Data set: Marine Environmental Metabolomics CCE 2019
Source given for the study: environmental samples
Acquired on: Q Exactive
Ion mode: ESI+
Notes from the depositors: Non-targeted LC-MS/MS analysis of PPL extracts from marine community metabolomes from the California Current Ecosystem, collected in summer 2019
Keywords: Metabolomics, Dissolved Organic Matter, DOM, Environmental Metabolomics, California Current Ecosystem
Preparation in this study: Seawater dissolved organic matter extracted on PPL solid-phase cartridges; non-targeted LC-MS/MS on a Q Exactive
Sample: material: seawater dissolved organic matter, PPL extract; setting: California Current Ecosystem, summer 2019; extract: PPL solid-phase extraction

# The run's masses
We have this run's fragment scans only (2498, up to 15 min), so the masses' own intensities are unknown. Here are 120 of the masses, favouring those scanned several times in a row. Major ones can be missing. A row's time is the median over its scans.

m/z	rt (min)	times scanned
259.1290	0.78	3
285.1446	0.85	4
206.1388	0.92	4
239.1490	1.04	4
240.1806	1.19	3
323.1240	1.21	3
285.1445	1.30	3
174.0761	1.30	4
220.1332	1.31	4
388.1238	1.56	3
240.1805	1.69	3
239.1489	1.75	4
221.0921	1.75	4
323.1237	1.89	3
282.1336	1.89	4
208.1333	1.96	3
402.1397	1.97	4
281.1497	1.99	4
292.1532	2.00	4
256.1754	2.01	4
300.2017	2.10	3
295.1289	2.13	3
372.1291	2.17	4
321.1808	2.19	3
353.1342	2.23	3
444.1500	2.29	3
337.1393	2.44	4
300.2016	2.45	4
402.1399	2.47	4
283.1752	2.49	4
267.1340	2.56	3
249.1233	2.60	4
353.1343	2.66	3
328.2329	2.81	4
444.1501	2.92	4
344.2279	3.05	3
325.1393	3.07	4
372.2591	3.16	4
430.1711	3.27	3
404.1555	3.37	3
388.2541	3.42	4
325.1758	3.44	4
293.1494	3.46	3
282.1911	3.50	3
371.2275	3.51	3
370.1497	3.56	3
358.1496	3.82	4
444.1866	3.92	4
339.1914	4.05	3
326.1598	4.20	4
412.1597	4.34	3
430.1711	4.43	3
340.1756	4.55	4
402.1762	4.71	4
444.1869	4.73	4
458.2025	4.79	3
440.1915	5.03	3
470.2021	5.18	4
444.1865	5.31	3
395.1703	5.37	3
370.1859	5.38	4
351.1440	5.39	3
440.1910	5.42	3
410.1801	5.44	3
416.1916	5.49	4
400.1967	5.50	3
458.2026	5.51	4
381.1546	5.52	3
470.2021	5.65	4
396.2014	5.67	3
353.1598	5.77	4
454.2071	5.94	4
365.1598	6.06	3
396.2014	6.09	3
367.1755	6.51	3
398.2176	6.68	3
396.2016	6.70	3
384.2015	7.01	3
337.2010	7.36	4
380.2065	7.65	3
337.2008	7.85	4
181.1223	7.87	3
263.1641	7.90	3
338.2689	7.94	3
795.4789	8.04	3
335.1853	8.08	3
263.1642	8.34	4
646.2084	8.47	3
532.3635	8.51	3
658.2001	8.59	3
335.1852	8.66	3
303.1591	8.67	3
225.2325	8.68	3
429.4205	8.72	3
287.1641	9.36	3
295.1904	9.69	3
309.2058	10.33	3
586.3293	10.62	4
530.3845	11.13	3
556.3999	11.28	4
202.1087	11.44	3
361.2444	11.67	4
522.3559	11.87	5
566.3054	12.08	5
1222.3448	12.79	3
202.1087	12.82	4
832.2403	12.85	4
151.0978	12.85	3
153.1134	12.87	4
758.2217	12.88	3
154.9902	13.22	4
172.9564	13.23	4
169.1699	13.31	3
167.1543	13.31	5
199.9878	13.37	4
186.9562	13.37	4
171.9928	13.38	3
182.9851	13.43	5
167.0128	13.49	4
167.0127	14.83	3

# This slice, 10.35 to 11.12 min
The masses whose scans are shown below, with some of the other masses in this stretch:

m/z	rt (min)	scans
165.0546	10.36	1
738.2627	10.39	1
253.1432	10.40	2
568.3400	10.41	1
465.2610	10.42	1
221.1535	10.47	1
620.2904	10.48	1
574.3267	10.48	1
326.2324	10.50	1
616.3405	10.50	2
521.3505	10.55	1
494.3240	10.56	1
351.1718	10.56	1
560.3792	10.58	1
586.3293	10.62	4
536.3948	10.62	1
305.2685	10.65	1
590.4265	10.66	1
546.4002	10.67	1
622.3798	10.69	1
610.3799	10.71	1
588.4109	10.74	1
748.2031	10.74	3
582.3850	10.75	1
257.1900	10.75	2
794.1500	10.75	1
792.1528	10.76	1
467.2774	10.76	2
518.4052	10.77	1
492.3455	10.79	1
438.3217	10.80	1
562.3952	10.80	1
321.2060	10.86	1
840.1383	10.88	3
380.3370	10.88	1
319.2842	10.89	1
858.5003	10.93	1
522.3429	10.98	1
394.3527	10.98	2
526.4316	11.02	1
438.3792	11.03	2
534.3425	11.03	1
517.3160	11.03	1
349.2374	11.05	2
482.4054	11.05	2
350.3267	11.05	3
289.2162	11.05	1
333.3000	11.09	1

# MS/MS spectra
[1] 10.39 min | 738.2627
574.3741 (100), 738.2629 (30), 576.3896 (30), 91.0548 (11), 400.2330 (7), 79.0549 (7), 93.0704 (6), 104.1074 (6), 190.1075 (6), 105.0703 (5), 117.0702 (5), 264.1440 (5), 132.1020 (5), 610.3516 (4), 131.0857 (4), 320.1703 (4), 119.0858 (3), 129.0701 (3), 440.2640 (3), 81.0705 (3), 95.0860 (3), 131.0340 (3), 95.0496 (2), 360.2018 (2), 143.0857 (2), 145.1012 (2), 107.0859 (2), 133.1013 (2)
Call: Low-mass fragments fit 105.0703 C8H9+, 104.1074 C5H14NO+, 93.0704 C7H9+, 91.0548 C7H7+, 79.0549 C6H7+.

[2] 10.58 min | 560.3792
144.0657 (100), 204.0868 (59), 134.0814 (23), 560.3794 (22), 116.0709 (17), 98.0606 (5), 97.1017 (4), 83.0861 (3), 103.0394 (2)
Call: Formula candidates: C29H54NO9+ 0.86. If C29H54NO9+: fragment formulas: 204.0868 C8H14NO5+, 144.0657 C6H10NO3+, 134.0814 C5H12NO3+, 116.0709 C5H10NO2+, 98.0606 C5H8NO+.

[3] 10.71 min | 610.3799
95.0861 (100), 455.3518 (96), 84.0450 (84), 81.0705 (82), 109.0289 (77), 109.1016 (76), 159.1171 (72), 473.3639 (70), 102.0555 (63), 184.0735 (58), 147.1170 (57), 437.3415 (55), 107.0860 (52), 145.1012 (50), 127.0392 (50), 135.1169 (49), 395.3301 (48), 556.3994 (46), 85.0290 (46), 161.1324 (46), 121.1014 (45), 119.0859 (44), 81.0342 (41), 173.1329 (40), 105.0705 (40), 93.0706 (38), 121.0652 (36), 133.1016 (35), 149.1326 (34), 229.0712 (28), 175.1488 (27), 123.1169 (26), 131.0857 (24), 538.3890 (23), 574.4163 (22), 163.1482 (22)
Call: Low-mass fragments fit 173.1329 C13H17+, 163.1482 C12H19+, 159.1171 C12H15+, 149.1326 C11H17+, 147.1170 C11H15+, 135.1169 C10H15+, 131.0857 C10H11+, 127.0392 C6H7O3+, 123.1169 C9H15+, 121.1014 C9H13+, 121.0652 C8H9O+, 119.0859 C9H11+, 109.1016 C8H13+, 109.0289 C6H5O2+, 107.0860 C8H11+, 105.0705 C8H9+, 102.0555 C4H8NO2+, 95.0861 C7H11+, 93.0706 C7H9+, 85.0290 C4H5O2+, 84.0450 C4H6NO+, 81.0705 C6H9+, 81.0342 C5H5O+.

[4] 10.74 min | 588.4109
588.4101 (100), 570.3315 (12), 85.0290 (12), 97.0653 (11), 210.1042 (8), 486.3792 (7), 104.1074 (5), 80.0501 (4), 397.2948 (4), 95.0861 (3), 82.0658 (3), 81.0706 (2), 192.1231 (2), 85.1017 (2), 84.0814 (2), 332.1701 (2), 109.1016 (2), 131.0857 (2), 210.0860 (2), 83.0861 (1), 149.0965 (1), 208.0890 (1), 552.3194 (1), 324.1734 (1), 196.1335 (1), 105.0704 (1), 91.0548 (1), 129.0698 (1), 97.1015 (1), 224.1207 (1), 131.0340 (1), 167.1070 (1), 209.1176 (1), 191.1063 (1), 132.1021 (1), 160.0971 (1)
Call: Low-mass fragments fit 160.0971 C7H14NO3+, 149.0965 C10H13O+, 132.1021 C6H14NO2+, 131.0857 C10H11+, 129.0698 C10H9+, 109.1016 C8H13+, 105.0704 C8H9+, 104.1074 C5H14NO+, 97.1015 C7H13+, 97.0653 C6H9O+, 95.0861 C7H11+, 91.0548 C7H7+, 85.1017 C6H13+, 85.0290 C4H5O2+, 84.0814 C5H10N+, 83.0861 C6H11+, 82.0658 C5H8N+, 81.0706 C6H9+, 80.0501 C5H6N+.

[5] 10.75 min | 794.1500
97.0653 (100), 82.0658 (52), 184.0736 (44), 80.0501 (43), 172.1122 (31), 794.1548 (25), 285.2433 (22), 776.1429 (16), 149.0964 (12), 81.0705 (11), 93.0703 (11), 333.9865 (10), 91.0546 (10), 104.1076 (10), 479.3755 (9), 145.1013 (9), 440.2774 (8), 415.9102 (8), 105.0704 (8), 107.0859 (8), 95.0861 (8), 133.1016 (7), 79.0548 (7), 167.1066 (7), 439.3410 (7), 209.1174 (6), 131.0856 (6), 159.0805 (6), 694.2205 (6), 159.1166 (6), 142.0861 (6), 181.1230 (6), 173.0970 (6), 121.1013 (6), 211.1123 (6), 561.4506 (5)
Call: Mass differences fit H2O to 776.1429. Low-mass fragments fit 172.1122 C12H14N+, 159.0805 C11H11O+, 149.0964 C10H13O+, 131.0856 C10H11+, 121.1013 C9H13+, 107.0859 C8H11+, 105.0704 C8H9+, 104.1076 C5H14NO+, 97.0653 C6H9O+, 95.0861 C7H11+, 93.0703 C7H9+, 91.0546 C7H7+, 82.0658 C5H8N+, 81.0705 C6H9+, 80.0501 C5H6N+, 79.0548 C6H7+.

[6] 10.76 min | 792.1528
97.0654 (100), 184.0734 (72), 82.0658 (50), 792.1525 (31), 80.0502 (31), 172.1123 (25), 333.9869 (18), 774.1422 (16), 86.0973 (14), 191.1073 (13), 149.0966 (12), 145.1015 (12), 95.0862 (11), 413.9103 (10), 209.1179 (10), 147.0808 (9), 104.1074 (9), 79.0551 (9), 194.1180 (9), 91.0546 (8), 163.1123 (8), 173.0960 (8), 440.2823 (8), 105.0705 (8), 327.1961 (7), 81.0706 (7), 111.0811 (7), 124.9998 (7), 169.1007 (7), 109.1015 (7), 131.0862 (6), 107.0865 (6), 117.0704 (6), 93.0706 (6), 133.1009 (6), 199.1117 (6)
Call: Low-mass fragments fit 172.1123 C12H14N+, 163.1123 C11H15O+, 149.0966 C10H13O+, 131.0862 C10H11+, 117.0704 C9H9+, 111.0811 C7H11O+, 109.1015 C8H13+, 105.0705 C8H9+, 104.1074 C5H14NO+, 97.0654 C6H9O+, 95.0862 C7H11+, 93.0706 C7H9+, 91.0546 C7H7+, 82.0658 C5H8N+, 81.0706 C6H9+, 80.0502 C5H6N+.

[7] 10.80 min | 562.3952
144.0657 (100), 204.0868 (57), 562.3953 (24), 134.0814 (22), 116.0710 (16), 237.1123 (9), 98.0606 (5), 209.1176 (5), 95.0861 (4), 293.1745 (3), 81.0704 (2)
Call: Formula candidates: C29H56NO9+ 0.82. If C29H56NO9+: assigned product ions: 237.1123 C13H17O4+, 209.1176 C12H17O3+, 204.0868 C8H14NO5+.

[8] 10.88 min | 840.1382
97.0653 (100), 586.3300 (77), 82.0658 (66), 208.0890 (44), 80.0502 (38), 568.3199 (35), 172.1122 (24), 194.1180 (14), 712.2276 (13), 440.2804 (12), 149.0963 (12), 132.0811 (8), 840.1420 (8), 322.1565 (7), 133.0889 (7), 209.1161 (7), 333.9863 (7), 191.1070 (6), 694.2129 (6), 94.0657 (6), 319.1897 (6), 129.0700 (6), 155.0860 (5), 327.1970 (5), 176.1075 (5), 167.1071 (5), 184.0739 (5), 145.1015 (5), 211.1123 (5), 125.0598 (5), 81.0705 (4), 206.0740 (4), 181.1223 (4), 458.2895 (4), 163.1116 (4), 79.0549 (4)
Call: Low-mass fragments fit 172.1122 C12H14N+, 167.1071 C10H15O2+, 155.0860 C12H11+, 149.0963 C10H13O+, 132.0811 C9H10N+, 129.0700 C10H9+, 97.0653 C6H9O+, 94.0657 C6H8N+, 82.0658 C5H8N+, 80.0502 C5H6N+.

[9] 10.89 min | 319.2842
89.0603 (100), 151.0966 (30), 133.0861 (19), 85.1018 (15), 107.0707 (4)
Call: Level 2: Triethylene Glycol Monododecyl Ether | C18H38O4 | [M+H]+ | CCCCCCCCCCCCOCCOCCOCCO The spectrum does not place double bonds or branches.
Peak assignments: 85.1018 C6H13+ | 107.0707 C4H11O3+ | 151.0966 C6H15O4+

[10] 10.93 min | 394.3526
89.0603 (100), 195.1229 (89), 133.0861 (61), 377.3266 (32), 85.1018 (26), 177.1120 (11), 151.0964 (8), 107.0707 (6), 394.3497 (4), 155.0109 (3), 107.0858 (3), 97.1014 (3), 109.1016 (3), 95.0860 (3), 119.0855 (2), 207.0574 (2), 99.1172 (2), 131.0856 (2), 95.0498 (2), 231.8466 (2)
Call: C21H48NO5+; most likely C21H44O5 as [M+NH4]+. No structure assigned. Confidence 0.95. Class: Organooxygen compounds.
Candidates for C21H44O5 [M+NH4]+, with the chance of each: 2-[2-[2-(2-tridecoxyethoxy)ethoxy]ethoxy]ethanol, CCCCCCCCCCCCCOCCOCCOCCOCCO, p=0.13 | 2-[2-[2-(2-tridecan-7-yloxyethoxy)ethoxy]ethoxy]ethanol, CCCCCCC(CCCCCC)OCCOCCOCCOCCO, p=0.06 | CCCCCCCCCCCC(C)OCCOCCOCCOCCO (in silico), p=0.04 | not listed, p=0.77
Peak assignments: 85.1018 C6H13+ | 107.0707 C4H11O3+ | 151.0964 C6H15O4+ | 195.1229 C8H19O5+ | 377.3266 C21H45O5+ (NH3 lost) | 394.3497 C21H48NO5+ (precursor)

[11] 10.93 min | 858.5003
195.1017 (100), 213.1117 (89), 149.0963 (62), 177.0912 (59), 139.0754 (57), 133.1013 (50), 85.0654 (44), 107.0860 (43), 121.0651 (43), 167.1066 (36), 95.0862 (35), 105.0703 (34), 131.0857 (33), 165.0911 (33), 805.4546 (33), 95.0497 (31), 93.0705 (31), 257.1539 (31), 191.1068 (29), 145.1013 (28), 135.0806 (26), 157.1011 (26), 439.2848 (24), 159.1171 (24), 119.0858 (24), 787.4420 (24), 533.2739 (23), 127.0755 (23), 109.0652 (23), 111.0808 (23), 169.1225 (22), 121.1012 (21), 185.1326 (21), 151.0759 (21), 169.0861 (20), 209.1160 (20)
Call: C47H72NO13+; most likely C47H68O13 as [M+NH4]+. No structure assigned. Confidence 0.99.
Peak assignments: 85.0654 C5H9O+ | 93.0705 C7H9+ | 95.0497 C6H7O+ | 95.0862 C7H11+ | 105.0703 C8H9+ | 107.0860 C8H11+ | 109.0652 C7H9O+ | 111.0808 C7H11O+ | 119.0858 C9H11+ | 121.0651 C8H9O+ | 121.1012 C9H13+ | 127.0755 C7H11O2+ | 131.0857 C10H11+ | 135.0806 C9H11O+ | 139.0754 C8H11O2+ | 149.0963 C10H13O+ | 151.0759 C9H11O2+ | 157.1011 C12H13+ | 159.1171 C12H15+ | 165.0911 C10H13O2+ | 167.1066 C10H15O2+ | 169.0861 C9H13O3+ | 169.1225 C10H17O2+ | 177.0912 C11H13O2+ | 185.1326 C14H17+ | 191.1068 C12H15O2+ | 195.1017 C11H15O3+ | 257.1539 C17H21O2+ | 439.2848 C28H39O4+ | 787.4420 C47H63O10+ | 805.4546 C47H65O11+ (2 H2O + NH3 lost)

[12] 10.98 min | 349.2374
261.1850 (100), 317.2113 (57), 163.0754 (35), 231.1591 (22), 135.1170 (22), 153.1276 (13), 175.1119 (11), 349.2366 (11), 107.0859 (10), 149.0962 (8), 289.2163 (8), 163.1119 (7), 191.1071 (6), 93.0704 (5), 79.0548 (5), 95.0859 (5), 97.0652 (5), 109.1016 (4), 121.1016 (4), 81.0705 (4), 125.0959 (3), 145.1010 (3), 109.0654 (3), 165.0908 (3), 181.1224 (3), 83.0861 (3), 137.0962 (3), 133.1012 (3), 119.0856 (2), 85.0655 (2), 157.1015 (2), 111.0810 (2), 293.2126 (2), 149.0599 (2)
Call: C21H33O4+; most likely C21H32O4 as [M+H]+. No structure assigned. Confidence 0.90.
Peak assignments: 79.0548 C6H7+ | 93.0704 C7H9+ | 95.0859 C7H11+ | 97.0652 C6H9O+ | 107.0859 C8H11+ | 109.1016 C8H13+ | 121.1016 C9H13+ | 135.1170 C10H15+ | 149.0962 C10H13O+ | 153.1276 C10H17O+ | 163.0754 C10H11O2+ | 163.1119 C11H15O+ | 175.1119 C12H15O+ | 191.1071 C12H15O2+ | 231.1591 C12H23O4+ | 261.1850 C17H25O2+ (C4H8O2 lost) | 289.2163 C19H29O2+ (C2H4O2 lost) | 317.2113 C20H29O3+ (CH4O lost) | 349.2366 C21H33O4+ (precursor)

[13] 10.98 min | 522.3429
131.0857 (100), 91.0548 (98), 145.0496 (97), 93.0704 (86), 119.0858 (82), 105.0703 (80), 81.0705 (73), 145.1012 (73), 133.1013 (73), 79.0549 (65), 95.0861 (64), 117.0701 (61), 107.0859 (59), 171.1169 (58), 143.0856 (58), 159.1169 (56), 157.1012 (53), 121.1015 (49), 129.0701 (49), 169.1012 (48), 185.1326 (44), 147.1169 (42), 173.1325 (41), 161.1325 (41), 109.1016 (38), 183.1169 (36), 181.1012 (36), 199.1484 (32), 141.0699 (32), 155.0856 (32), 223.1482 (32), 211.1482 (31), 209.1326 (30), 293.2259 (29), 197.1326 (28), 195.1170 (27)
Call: Composition C29H48NO7+; not identified further. Confidence 0.99.
Peak assignments: 79.0549 C6H7+ | 81.0705 C6H9+ | 91.0548 C7H7+ | 93.0704 C7H9+ | 95.0861 C7H11+ | 105.0703 C8H9+ | 107.0859 C8H11+ | 109.1016 C8H13+ | 117.0701 C9H9+ | 119.0858 C9H11+ | 121.1015 C9H13+ | 129.0701 C10H9+ | 131.0857 C10H11+ | 141.0699 C11H9+ | 143.0856 C11H11+ | 145.0496 C6H9O4+ | 147.1169 C11H15+ | 155.0856 C12H11+ | 157.1012 C12H13+ | 159.1169 C12H15+ | 161.1325 C12H17+ | 169.1012 C13H13+ | 171.1169 C13H15+ | 173.1325 C13H17+ | 181.1012 C14H13+ | 183.1169 C14H15+ | 185.1326 C14H17+ | 195.1170 C15H15+ | 197.1326 C15H17+ | 199.1484 C15H19+ | 209.1326 C16H17+ | 211.1482 C16H19+ | 223.1482 C17H19+

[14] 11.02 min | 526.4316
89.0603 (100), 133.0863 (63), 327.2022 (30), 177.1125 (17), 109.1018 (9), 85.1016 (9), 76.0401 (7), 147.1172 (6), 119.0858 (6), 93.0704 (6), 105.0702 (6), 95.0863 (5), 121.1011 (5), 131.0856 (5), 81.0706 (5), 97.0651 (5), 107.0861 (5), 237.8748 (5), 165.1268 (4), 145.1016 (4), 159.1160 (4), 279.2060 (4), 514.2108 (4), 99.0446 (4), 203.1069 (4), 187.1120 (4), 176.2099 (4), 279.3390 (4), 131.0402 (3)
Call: C27H60NO8+; most likely C27H56O8 as [M+NH4]+. No structure assigned. Confidence 0.93. Class: Organooxygen compounds.
Candidates for C27H56O8 [M+NH4]+, with the chance of each: CCCCCCCCCCCCCOCCOCCOCCOCCOCCOCCOCCO, p=0.19 | CCCCCCCCCCCC(C)OCCOCCOCCOCCOCCOCCOCCO (in silico), p=0.10 | not listed, p=0.71
Peak assignments: 81.0706 C6H9+ | 85.1016 C6H13+ | 93.0704 C7H9+ | 95.0863 C7H11+ | 97.0651 C6H9O+ | 99.0446 C5H7O2+ | 105.0702 C8H9+ | 107.0861 C8H11+ | 109.1018 C8H13+ | 119.0858 C9H11+ | 121.1011 C9H13+ | 131.0856 C10H11+ | 147.1172 C11H15+ | 327.2022 C14H31O8+

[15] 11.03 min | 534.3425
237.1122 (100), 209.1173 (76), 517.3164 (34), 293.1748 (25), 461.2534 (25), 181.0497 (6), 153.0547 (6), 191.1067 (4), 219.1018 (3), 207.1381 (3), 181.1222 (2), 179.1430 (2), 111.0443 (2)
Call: C30H48NO7+; most likely C30H44O7 as [M+NH4]+. No structure assigned. Confidence 0.93.
Peak assignments: 153.0547 C8H9O3+ | 181.0497 C9H9O4+ | 209.1173 C12H17O3+ | 237.1122 C13H17O4+ | 293.1748 C17H25O4+ | 461.2534 C26H37O7+ (C4H11N lost) | 517.3164 C30H45O7+ (NH3 lost)

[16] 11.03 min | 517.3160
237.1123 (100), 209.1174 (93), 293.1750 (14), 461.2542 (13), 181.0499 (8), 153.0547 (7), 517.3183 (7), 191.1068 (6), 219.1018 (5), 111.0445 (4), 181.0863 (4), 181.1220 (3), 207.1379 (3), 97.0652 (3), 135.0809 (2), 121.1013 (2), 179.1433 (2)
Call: Comes out with scan 15, and together they fit one molecule, C30H44O7, as [M+NH4]+ there and [M+H]+ here. The ion is then C30H45O7+.
Peak assignments: 153.0547 C8H9O3+ | 181.0499 C9H9O4+ | 191.1068 C12H15O2+ | 209.1174 C12H17O3+ | 219.1018 C13H15O3+ | 237.1123 C13H17O4+ | 293.1750 C17H25O4+ | 461.2542 C26H37O7+ (C4H8 lost) | 517.3183 C30H45O7+ (precursor)

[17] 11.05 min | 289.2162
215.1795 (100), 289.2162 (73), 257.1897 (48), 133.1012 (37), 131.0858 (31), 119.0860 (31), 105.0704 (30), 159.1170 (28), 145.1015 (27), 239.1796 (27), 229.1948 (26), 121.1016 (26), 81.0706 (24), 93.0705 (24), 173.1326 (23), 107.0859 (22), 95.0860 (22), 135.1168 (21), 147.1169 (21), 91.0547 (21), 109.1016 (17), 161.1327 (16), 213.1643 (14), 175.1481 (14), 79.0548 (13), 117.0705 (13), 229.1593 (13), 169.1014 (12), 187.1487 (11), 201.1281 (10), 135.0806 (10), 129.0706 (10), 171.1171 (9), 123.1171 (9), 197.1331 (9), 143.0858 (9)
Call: Composition C19H29O2+; not identified further. Confidence 1.00.
Peak assignments: 79.0548 C6H7+ | 81.0706 C6H9+ | 91.0547 C7H7+ | 93.0705 C7H9+ | 95.0860 C7H11+ | 105.0704 C8H9+ | 107.0859 C8H11+ | 109.1016 C8H13+ | 117.0705 C9H9+ | 119.0860 C9H11+ | 121.1016 C9H13+ | 123.1171 C9H15+ | 129.0706 C10H9+ | 131.0858 C10H11+ | 135.0806 C9H11O+ | 135.1168 C10H15+ | 143.0858 C11H11+ | 147.1169 C11H15+ | 159.1170 C12H15+ | 161.1327 C12H17+ | 171.1171 C13H15+ | 173.1326 C13H17+ | 175.1481 C13H19+ | 187.1487 C14H19+ | 201.1281 C14H17O+ (C5H12O lost) | 213.1643 C16H21+ (C3H8O2 lost) | 215.1795 C16H23+ (C3H6O2 lost) | 229.1593 C16H21O+ (C3H8O lost) | 229.1948 C17H25+ (C2H4O2 lost) | 239.1796 C18H23+ | 289.2162 C19H29O2+ (precursor)

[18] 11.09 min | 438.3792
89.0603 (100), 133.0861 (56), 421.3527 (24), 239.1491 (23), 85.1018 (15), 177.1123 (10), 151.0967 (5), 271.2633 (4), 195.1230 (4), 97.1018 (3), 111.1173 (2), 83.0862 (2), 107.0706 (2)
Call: C23H52NO6+; most likely C23H48O6 as [M+NH4]+. No structure assigned. Confidence 0.99. Class: Organooxygen compounds.
Peak assignments: 85.1018 C6H13+ | 151.0967 C6H15O4+ | 239.1491 C10H23O6+ | 421.3527 C23H49O6+ (NH3 lost)

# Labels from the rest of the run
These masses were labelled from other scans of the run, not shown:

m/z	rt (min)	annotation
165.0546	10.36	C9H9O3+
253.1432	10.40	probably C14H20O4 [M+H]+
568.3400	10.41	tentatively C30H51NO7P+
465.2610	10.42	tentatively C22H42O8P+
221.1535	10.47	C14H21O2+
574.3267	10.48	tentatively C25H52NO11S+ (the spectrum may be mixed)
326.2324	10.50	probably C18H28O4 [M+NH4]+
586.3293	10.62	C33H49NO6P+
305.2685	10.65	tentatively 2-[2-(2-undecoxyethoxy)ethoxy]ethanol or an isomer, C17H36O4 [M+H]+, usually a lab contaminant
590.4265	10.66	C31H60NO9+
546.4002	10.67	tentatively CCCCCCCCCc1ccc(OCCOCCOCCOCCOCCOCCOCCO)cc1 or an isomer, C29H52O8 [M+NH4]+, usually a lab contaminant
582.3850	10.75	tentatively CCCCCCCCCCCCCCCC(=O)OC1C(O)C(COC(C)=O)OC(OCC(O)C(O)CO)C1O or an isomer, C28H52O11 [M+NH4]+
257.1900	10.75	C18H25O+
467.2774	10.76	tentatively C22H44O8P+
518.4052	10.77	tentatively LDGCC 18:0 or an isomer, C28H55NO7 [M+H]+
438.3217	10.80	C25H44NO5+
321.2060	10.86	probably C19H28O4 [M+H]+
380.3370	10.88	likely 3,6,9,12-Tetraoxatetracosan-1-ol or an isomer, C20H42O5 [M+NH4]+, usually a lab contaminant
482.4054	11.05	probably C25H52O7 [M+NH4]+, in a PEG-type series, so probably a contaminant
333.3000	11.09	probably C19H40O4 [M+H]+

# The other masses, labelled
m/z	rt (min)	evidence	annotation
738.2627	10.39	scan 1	unlabelled
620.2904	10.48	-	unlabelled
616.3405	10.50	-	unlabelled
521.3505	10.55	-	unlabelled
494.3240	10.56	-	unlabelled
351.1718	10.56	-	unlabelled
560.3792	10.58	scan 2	unlabelled
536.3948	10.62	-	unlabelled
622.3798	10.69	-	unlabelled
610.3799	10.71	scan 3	unlabelled
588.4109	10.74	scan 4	unlabelled
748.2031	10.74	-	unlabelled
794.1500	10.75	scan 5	unlabelled
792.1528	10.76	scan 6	unlabelled
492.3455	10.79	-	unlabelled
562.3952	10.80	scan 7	unlabelled
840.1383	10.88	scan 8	unlabelled
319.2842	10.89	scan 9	putatively Triethylene Glycol Monododecyl Ether or an isomer, C18H38O4 [M+H]+, usually a lab contaminant
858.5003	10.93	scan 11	probably C47H68O13 [M+NH4]+
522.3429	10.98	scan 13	C29H48NO7+
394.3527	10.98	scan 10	probably C21H44O5 [M+NH4]+, in a PEG-type series, so probably a contaminant
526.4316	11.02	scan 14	probably C27H56O8 [M+NH4]+, in a PEG-type series, so probably a contaminant
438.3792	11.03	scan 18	probably C23H48O6 [M+NH4]+, in a PEG-type series, so probably a contaminant
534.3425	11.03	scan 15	probably C30H44O7 [M+NH4]+
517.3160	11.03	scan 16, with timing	probably [M+H]+ of the molecule that gives 534.3425 (C30H44O7)
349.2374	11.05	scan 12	probably C21H32O4 [M+H]+
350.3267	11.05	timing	probably [M+NH4]+ of the molecule that gives 333.3000 (C19H40O4)
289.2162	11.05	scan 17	C19H29O2+

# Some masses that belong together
- At 11.03 min, 2 masses probably come from one molecule, C30H44O7: 534.3425 [M+NH4]+ and 517.3160 [M+H]+.
- At 11.09 min, 2 masses probably come from one molecule, C19H40O4: 333.3000 [M+H]+ and 350.3267 [M+NH4]+.